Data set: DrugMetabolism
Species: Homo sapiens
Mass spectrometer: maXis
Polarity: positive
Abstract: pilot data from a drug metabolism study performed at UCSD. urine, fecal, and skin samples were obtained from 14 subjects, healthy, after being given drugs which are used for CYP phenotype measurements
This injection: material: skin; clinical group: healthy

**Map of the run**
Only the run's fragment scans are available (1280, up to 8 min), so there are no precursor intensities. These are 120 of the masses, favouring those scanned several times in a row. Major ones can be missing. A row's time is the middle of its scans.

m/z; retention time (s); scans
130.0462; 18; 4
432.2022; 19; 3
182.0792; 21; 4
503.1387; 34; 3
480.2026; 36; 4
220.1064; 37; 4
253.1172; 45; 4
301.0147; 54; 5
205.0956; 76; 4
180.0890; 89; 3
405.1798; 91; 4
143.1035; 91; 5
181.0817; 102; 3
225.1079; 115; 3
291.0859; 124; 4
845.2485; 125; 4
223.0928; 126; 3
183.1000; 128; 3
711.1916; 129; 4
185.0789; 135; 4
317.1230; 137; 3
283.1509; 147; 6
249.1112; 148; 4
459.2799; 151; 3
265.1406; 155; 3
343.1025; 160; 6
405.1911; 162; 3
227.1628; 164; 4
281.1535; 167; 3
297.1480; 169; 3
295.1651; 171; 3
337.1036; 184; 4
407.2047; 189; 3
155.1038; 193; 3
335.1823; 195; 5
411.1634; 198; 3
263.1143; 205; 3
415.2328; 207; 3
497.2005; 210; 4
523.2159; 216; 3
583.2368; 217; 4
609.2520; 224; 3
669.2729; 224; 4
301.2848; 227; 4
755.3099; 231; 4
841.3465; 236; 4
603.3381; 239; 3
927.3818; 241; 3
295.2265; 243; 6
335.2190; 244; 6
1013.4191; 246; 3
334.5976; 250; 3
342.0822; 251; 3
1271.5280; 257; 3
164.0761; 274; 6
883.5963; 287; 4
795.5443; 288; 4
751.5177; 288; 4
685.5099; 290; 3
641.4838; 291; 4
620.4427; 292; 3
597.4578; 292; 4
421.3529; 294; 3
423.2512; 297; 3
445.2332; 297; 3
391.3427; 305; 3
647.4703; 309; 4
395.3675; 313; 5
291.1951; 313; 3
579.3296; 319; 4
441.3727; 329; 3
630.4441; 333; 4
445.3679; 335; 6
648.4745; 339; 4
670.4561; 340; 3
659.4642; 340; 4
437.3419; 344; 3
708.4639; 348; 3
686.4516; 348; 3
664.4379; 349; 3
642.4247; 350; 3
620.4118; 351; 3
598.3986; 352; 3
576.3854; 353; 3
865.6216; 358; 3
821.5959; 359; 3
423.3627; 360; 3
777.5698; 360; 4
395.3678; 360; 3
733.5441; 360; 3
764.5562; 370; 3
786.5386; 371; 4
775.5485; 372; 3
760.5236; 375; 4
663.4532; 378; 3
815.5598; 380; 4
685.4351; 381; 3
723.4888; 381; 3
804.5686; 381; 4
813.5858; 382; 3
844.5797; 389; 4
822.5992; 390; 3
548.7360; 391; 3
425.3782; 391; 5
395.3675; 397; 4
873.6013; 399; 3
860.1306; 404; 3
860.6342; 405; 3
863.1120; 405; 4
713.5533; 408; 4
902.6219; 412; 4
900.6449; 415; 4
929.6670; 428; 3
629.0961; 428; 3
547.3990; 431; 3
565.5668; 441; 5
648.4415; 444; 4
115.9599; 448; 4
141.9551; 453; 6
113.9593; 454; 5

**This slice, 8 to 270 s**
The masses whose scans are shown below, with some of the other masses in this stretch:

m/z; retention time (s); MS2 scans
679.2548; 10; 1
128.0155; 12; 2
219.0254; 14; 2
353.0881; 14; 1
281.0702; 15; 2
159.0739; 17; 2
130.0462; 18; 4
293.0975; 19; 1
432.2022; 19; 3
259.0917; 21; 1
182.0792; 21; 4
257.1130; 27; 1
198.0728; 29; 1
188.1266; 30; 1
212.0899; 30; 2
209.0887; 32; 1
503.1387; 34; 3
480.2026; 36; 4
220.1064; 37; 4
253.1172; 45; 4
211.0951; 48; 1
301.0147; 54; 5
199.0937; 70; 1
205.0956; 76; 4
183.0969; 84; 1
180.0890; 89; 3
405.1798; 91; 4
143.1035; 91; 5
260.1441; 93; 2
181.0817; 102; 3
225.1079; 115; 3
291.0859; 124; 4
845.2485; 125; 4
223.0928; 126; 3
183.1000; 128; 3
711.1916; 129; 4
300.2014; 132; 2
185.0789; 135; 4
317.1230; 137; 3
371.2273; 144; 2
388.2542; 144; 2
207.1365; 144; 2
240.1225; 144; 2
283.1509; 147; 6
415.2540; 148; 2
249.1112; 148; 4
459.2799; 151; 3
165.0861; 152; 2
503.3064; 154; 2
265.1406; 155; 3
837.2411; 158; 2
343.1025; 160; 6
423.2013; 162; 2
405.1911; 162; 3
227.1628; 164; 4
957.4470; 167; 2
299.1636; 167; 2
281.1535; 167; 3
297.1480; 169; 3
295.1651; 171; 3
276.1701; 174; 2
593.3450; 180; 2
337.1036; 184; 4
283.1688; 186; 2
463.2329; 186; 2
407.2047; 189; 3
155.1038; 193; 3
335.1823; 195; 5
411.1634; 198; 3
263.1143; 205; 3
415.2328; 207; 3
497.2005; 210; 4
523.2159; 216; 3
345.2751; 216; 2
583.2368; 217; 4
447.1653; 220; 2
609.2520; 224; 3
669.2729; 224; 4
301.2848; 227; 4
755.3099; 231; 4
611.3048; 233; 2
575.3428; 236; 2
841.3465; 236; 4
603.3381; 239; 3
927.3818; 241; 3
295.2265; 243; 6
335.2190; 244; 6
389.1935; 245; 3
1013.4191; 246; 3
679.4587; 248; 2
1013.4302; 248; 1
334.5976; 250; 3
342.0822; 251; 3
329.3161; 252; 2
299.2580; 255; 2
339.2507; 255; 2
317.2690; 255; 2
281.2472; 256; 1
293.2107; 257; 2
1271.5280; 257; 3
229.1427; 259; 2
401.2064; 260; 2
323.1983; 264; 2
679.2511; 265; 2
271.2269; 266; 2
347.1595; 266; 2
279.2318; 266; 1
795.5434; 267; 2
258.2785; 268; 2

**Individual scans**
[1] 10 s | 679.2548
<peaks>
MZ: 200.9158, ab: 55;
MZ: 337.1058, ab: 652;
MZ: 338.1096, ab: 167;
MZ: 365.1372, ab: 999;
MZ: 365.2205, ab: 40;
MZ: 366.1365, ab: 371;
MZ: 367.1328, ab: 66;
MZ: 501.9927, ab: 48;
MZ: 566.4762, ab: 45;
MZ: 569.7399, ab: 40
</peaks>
Candidate ion formulas, none certain: C31H44NaO15+, score 0.11. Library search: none.

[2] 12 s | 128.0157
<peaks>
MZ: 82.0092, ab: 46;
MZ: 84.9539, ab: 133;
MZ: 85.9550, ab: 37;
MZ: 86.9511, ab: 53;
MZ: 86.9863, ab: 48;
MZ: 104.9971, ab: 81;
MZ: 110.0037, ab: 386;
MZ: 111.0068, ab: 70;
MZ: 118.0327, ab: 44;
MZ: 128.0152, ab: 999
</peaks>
[M+H]+ of C5H5NOS; best candidate, uncertain: Pyrithione, On1ccccc1=S.

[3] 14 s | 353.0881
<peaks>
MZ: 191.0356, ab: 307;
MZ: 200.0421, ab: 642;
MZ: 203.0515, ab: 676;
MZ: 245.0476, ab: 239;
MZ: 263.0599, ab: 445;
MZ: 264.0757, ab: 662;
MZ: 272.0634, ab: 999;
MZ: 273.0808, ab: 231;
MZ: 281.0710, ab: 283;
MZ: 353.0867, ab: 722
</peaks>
Neutral losses: C6H10O5 to 191.0356. No formula scored well. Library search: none.

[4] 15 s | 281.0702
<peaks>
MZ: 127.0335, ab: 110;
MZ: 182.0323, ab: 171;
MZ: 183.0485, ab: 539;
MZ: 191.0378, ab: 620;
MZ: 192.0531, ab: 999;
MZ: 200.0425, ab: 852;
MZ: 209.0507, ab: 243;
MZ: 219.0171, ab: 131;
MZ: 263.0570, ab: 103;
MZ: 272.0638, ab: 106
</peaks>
Likely calcium adduct ion: CaC12H17O5+. (p = 0.55)

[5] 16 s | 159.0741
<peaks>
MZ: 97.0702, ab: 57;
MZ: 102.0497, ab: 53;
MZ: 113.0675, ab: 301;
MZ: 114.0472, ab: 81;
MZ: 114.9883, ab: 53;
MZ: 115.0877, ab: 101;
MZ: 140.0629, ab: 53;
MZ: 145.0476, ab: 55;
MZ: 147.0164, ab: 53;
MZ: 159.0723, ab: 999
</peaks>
Neutral losses: CH2O2 to 113.0675. No formula scored well. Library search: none.

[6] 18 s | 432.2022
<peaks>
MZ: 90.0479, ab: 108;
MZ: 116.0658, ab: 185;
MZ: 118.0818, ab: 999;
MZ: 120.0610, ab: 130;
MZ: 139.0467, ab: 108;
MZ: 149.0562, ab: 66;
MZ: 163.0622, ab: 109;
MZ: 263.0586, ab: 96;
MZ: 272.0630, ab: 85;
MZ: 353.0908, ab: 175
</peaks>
Ion formula probably C23H30NO7+. This scan alone may not settle the call. Some main peaks are unassigned, so the spectrum may be mixed.

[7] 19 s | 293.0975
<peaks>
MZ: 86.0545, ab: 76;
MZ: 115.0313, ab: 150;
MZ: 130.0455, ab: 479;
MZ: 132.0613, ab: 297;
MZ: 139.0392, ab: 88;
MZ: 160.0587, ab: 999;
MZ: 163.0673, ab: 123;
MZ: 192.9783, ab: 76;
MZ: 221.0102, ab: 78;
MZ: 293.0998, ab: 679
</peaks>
[M+H]+ of C10H16N2O8; best candidate, uncertain: EDTA, O=C(O)CN(CCN(CC(=O)O)CC(=O)O)CC(=O)O.

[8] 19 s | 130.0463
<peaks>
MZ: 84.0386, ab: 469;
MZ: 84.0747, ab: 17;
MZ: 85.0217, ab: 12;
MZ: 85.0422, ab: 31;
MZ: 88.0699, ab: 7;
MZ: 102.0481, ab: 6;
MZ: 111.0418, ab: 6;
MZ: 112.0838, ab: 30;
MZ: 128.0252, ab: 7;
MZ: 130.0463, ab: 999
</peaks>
Ion formula C3H9NNaO3+; adduct and structure open. This scan alone may not settle the call.

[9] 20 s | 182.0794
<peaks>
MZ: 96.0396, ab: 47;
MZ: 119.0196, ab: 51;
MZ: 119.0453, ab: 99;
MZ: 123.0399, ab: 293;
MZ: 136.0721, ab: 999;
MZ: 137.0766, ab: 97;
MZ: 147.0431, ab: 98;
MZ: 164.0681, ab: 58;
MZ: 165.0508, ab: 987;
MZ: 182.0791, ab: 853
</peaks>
Ion formula probably C9H12NO3+. This scan alone may not settle the call.

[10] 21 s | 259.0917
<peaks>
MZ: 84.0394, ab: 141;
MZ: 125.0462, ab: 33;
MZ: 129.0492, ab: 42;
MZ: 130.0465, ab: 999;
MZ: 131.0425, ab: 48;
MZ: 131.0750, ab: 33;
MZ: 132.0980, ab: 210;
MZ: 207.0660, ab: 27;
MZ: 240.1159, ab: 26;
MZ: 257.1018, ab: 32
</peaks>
Ion formula C10H15N2O6+; adduct and structure open.

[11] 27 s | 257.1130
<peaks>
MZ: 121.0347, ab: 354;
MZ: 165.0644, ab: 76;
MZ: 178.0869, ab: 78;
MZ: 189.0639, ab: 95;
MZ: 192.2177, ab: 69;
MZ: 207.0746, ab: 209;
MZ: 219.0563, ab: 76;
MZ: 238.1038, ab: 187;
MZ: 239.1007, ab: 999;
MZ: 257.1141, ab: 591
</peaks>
Ion formula probably C11H17N2O5+. (p = 0.58).
Ranked candidates for C11H16N2O5 [M+H]+:
  0.09 COc1cc([N+](=O)[O-])c(OC)cc1C(O)C(C)N (in silico)
  0.04 COc1cc(C(O)C(C)N)c(OC)c([N+](=O)[O-])c1 (in silico)
  0.87 other
Assigned peaks:
  165.0644: C8H9N2O2+
  178.0869: C10H12NO2+
  189.0639: C10H9N2O2+
  207.0746: C10H11N2O3+
  239.1007: C11H15N2O4+
  257.1141: C11H17N2O5+ precursor

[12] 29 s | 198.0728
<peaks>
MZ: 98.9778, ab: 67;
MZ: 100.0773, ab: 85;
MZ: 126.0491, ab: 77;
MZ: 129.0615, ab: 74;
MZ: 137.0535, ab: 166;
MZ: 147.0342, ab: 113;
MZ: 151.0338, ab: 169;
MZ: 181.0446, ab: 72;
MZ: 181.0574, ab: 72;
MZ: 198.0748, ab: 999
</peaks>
Ion formula probably C7H13NNaO4+. This scan alone may not settle the call.

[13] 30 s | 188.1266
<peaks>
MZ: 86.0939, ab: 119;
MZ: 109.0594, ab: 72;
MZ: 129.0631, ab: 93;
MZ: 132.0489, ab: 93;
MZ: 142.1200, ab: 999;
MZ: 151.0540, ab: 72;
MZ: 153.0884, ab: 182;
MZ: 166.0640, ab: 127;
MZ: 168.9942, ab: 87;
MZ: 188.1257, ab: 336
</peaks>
Ion formula probably C9H18NO3+. This scan alone may not settle the call.

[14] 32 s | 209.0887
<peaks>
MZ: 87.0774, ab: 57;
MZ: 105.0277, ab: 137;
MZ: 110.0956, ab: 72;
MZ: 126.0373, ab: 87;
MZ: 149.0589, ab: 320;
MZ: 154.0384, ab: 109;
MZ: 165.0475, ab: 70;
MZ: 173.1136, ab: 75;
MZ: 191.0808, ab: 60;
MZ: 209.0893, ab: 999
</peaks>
Ion formula probably C8H14N2NaO3+. This scan alone may not settle the call.

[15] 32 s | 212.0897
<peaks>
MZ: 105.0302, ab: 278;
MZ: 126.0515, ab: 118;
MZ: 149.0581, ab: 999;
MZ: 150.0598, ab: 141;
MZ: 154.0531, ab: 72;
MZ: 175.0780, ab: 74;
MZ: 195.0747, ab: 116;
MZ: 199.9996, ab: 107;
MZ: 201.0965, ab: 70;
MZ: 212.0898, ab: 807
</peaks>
Likely formula C10H10O4 ([M+NH4]+, ion C10H14NO4+). (p = 0.73).
Ranked candidates for C10H10O4 [M+NH4]+:
  0.19 2-formyloxyethyl benzoate, O=COCCOC(=O)c1ccccc1 (in silico)
  0.81 other
Assigned peaks:
  149.0581: C9H9O2+
  212.0898: C10H14NO4+ precursor

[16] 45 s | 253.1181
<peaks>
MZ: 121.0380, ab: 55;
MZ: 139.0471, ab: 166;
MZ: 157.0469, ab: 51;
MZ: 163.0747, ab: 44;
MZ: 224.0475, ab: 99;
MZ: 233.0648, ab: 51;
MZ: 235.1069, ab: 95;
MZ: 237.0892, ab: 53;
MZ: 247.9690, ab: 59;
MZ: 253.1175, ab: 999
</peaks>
Ion formula probably C12H17N2O4+. This scan alone may not settle the call.

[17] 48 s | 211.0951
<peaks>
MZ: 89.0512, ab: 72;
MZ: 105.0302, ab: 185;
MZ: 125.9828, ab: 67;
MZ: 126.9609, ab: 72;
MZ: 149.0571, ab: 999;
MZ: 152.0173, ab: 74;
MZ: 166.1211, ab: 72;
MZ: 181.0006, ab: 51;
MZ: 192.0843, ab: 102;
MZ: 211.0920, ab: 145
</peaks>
Ion formula C11H15O4+; adduct and structure open. This scan alone may not settle the call. Some main peaks are unassigned, so the spectrum may be mixed.

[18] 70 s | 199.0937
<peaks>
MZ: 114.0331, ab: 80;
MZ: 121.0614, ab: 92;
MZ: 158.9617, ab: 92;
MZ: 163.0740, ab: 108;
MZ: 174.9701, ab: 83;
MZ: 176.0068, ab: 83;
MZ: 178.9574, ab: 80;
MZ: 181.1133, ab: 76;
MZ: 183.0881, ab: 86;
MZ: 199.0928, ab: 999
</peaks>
Ion formula probably C8H16NaO4+. This ion alone may not settle the call.

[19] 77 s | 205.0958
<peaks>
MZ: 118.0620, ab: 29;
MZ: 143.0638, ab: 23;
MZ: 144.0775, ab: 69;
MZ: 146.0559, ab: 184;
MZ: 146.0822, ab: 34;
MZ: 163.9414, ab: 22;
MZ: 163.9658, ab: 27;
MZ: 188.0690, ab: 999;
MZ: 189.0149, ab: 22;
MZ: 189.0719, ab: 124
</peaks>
[M+H]+ of C11H12N2O2, probably Tryptophan, NC(Cc1c[nH]c2ccccc12)C(=O)O. This scan alone may not settle the call. (p = 0.72).
Ranked candidates for C11H12N2O2 [M+H]+:
  0.72 Tryptophan, NC(Cc1c[nH]c2ccccc12)C(=O)O
  0.28 other
Assigned peaks:
  188.0690: C11H10NO2+

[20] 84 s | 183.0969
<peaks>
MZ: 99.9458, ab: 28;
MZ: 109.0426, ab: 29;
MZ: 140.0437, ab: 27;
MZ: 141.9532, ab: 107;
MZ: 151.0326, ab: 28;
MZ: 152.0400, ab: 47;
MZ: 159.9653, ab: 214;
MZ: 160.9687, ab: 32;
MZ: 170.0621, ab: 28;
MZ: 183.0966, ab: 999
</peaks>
Reads as inorganic or metal-containing ion. This scan alone may not settle the call. (p = 0.78)

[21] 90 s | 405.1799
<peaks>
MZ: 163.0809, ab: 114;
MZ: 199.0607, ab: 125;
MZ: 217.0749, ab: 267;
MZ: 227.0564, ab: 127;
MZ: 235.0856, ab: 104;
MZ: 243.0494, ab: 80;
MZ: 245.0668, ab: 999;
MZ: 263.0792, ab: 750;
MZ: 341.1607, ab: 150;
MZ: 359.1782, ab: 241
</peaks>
Ion formula probably C24H25N2O4+. This scan alone may not settle the call. (p = 0.76).
Assigned peaks:
  217.0749: C15H9N2+
  235.0856: C15H11N2O+
  263.0792: C16H11N2O2+

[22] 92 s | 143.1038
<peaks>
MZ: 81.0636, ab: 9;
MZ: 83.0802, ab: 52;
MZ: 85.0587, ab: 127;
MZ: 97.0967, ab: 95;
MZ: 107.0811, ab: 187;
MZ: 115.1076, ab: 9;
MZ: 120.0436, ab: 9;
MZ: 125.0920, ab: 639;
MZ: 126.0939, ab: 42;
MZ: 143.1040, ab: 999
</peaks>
Ion formula probably C6H16NaO2+. This ion alone may not settle the call. (p = 0.82).
Assigned peaks:
  125.0920: C6H14NaO+
  143.1040: C6H16NaO2+ precursor

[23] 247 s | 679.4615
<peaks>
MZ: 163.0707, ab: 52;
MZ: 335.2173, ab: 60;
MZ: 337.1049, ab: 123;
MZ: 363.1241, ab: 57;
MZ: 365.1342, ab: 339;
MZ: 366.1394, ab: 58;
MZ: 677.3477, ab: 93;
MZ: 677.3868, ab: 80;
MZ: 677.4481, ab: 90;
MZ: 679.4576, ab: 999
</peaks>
Ion formula probably C33H68NaO12+. This ion alone may not settle the call.

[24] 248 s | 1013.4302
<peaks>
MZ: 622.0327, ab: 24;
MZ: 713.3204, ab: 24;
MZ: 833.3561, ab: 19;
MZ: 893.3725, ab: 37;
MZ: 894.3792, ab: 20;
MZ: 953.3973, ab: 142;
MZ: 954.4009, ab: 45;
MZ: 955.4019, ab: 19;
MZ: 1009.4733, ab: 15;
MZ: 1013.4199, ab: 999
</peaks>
Ion formula probably C46H70NaO23+. This scan alone may not settle the call. (p = 0.70)

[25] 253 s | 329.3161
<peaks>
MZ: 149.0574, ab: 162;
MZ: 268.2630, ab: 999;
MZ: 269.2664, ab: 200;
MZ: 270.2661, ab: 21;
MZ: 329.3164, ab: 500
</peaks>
Likely N,N-dimethyl-3-(tetradecanoylamino)propan-1-amine oxide, CCCCCCCCCCCCCC(=O)NCCC[N+](C)(C)[O-] or a close isomer (C19H40N2O2, [M+H]+). (p = 0.74).
Assigned peaks:
  268.2630: C17H34NO+
  329.3164: C19H41N2O2+ precursor

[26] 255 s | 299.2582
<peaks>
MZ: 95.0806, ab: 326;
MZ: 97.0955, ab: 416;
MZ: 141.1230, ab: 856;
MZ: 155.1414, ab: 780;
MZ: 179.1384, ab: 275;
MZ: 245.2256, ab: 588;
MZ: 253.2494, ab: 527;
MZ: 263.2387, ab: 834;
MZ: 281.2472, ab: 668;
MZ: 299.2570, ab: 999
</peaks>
Ion formula C18H35O3+; adduct and structure open. This scan alone may not settle the call. Some main peaks are unassigned, so the spectrum may be mixed.

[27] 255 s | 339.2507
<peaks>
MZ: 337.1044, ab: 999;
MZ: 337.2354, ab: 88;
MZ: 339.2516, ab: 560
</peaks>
Ion formula probably C18H36NaO4+. Some main peaks are unassigned, so the spectrum may be mixed.

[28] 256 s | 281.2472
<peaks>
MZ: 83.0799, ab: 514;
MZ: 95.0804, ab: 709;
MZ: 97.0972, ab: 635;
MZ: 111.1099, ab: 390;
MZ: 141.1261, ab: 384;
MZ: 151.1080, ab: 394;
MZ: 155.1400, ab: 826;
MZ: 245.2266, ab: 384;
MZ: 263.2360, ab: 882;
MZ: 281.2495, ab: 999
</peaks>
Ion formula C18H33O2+; adduct and structure open. Some main peaks are unassigned, so the spectrum may be mixed.

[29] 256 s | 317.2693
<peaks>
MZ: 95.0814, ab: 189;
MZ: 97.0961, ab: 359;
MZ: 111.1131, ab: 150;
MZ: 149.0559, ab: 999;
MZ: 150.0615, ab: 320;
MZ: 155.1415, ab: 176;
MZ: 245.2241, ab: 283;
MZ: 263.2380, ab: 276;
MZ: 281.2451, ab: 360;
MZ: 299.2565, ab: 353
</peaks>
Ion formula C18H37O4+; adduct and structure open. This ion alone may not settle the call. Some main peaks are unassigned, so the spectrum may be mixed.

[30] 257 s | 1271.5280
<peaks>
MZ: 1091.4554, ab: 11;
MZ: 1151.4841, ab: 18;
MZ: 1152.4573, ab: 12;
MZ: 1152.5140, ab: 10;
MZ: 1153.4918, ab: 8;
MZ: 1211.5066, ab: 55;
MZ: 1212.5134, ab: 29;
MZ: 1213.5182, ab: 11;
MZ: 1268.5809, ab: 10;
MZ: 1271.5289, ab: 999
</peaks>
Neutral losses: C2H4O2 to 1211.5066, C6H12O6 to 1091.4554. No formula scored well. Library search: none.

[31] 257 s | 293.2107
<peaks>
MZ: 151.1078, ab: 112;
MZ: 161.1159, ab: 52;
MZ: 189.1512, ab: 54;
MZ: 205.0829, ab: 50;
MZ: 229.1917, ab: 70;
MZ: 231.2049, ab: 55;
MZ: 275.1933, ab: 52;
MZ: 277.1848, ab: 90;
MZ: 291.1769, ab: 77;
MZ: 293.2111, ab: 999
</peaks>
Ion formula probably C18H29O3+. This scan alone may not settle the call.

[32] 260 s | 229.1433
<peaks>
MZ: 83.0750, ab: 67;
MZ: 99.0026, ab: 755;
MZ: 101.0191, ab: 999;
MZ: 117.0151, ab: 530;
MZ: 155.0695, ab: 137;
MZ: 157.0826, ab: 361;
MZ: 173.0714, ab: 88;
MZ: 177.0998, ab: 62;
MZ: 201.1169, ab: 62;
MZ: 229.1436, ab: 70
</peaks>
Ion formula C12H21O4+; adduct and structure open. This scan alone may not settle the call. Some main peaks are unassigned, so the spectrum may be mixed.

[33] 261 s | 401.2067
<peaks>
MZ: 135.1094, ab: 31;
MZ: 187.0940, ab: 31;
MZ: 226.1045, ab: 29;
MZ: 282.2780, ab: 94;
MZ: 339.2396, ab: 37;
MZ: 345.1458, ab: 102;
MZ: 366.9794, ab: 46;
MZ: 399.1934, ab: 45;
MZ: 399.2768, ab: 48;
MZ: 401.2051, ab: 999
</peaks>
Neutral losses: C4H8 to 345.1458. No formula scored well. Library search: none.

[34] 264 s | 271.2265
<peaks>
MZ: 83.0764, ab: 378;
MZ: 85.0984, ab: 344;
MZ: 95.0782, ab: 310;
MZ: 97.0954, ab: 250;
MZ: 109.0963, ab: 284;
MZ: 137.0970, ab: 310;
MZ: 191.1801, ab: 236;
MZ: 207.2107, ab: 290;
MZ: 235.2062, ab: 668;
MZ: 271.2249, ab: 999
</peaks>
Ion formula probably C16H31O3+.

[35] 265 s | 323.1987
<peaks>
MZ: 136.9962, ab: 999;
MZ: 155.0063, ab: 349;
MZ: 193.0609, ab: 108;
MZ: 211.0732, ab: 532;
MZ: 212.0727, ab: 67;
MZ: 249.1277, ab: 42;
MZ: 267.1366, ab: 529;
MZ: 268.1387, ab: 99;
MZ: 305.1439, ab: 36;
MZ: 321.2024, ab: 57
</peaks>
Ion formula probably C15H32O5P+. This scan alone may not settle the call.

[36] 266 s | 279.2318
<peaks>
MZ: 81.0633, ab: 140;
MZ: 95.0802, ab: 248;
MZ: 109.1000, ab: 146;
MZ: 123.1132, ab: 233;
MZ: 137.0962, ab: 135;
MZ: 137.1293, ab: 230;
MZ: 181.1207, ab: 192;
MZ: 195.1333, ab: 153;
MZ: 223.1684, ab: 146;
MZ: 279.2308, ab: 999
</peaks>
Ion formula C18H31O2+; adduct and structure open. This scan alone may not settle the call.

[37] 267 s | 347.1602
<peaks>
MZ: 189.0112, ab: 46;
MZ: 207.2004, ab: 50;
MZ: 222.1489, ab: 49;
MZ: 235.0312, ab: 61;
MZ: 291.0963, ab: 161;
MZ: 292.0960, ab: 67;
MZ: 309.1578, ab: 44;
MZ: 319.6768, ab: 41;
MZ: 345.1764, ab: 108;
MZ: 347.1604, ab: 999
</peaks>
Ion formula probably C14H29NaO6P+. This scan alone may not settle the call.

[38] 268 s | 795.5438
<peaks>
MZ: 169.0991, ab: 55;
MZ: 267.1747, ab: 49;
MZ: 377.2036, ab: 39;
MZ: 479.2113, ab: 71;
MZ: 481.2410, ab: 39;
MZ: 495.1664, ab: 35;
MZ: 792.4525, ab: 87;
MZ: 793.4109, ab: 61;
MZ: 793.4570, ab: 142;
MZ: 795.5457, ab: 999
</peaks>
Ion formula probably C39H80NaO14+. This ion alone may not settle the call.

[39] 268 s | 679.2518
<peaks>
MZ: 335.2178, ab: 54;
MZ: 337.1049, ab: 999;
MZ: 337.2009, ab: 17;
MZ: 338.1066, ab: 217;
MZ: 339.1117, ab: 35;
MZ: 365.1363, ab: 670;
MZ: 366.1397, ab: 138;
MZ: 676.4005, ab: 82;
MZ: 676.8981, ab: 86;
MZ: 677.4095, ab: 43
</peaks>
Ion formula probably C38H40NaO10+. This ion alone may not settle the call. (p = 0.56)

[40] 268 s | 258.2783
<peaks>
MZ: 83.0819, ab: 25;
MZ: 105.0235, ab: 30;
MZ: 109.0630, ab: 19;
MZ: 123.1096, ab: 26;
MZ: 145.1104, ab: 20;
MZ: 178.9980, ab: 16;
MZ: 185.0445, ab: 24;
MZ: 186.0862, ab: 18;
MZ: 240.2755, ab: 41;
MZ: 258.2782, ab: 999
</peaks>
Ion formula probably C16H36NO+. This scan alone may not settle the call.

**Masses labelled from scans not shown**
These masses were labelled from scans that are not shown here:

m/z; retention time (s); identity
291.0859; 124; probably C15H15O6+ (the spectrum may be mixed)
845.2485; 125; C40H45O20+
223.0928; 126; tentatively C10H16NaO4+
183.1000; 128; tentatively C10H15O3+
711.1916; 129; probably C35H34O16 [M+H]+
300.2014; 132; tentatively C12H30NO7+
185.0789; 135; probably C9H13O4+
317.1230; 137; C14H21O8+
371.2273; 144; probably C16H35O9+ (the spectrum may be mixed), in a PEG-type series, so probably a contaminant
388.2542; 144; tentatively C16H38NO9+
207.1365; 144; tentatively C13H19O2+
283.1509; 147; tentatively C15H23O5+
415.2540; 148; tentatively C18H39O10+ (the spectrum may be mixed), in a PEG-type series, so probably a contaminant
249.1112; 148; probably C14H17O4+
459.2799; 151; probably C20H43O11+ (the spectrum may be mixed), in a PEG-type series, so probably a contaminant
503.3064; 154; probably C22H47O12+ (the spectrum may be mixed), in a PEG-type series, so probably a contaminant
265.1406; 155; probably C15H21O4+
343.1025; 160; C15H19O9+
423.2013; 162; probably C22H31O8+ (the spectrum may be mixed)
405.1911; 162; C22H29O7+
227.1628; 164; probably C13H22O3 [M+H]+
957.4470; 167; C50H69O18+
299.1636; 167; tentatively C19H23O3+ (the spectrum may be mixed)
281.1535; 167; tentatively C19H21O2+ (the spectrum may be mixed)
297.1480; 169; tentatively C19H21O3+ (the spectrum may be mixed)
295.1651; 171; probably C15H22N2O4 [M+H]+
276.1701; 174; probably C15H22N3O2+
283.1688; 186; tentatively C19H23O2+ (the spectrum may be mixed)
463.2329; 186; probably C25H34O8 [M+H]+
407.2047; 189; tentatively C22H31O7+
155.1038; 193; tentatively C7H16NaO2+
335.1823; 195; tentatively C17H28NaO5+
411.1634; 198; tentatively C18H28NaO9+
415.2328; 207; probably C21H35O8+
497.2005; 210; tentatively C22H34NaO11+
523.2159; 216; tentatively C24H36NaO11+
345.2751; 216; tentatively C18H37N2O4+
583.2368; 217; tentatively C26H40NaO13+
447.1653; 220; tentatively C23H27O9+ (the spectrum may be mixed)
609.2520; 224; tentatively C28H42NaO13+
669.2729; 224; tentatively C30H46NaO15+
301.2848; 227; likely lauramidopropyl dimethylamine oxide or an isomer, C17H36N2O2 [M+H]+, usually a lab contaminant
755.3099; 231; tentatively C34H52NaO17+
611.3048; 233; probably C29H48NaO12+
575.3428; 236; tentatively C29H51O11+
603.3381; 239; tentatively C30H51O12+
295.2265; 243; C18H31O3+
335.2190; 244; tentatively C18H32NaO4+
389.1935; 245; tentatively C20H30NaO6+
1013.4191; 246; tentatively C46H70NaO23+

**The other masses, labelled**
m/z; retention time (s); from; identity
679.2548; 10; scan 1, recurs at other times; not assigned (perhaps background, or a peak's tail)
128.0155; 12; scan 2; tentatively Pyrithione, C5H5NOS [M+H]+
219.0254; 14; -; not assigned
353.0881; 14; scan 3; not assigned
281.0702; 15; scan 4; probably a calcium adduct ion
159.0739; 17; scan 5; not assigned
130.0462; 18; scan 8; probably C3H9NNaO3+
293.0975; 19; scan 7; tentatively EDTA, C10H16N2O8 [M+H]+, usually a lab contaminant
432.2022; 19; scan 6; tentatively C23H30NO7+ (the spectrum may be mixed)
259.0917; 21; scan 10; probably C10H15N2O6+
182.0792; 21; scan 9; tentatively C9H12NO3+
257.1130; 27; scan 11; tentatively C11H17N2O5+
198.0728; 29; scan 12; tentatively C7H13NNaO4+
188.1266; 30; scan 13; tentatively C9H18NO3+
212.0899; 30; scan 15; probably C10H10O4 [M+NH4]+
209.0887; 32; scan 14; tentatively C8H14N2NaO3+
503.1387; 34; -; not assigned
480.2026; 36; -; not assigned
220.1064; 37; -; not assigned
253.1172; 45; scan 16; tentatively C12H17N2O4+
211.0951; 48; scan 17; probably C11H15O4+ (the spectrum may be mixed)
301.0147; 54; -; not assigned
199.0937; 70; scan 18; tentatively C8H16NaO4+
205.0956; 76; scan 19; likely Tryptophan, C11H12N2O2 [M+H]+
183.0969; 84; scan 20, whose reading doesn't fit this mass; not assigned
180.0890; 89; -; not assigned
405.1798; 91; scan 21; tentatively C24H25N2O4+
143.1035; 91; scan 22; tentatively C6H16NaO2+
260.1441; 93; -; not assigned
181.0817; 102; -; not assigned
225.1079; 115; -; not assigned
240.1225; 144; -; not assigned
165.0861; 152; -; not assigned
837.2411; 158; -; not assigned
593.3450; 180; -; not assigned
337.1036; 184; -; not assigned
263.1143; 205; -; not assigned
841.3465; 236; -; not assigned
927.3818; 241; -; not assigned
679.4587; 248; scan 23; tentatively C33H68NaO12+
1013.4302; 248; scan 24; tentatively C46H70NaO23+
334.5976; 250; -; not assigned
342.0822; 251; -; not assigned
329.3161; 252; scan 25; likely N,N-dimethyl-3-(tetradecanoylamino)propan-1-amine oxide or an isomer, C19H40N2O2 [M+H]+, usually a lab contaminant
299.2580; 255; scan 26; probably C18H35O3+ (the spectrum may be mixed)
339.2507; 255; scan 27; tentatively C18H36NaO4+ (the spectrum may be mixed)
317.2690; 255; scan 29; probably C18H37O4+ (the spectrum may be mixed)
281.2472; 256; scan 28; probably C18H33O2+ (the spectrum may be mixed)
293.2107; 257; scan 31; tentatively C18H29O3+
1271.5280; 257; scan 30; not assigned
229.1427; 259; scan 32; probably C12H21O4+ (the spectrum may be mixed)
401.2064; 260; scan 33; not assigned
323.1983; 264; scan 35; tentatively C15H32O5P+
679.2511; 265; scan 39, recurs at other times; tentatively C38H40NaO10+ (perhaps background, or a peak's tail)
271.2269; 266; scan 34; tentatively C16H31O3+
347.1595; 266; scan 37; tentatively C14H29NaO6P+
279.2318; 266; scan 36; probably C18H31O2+
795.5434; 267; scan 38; tentatively C39H80NaO14+
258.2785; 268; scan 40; tentatively C16H36NO+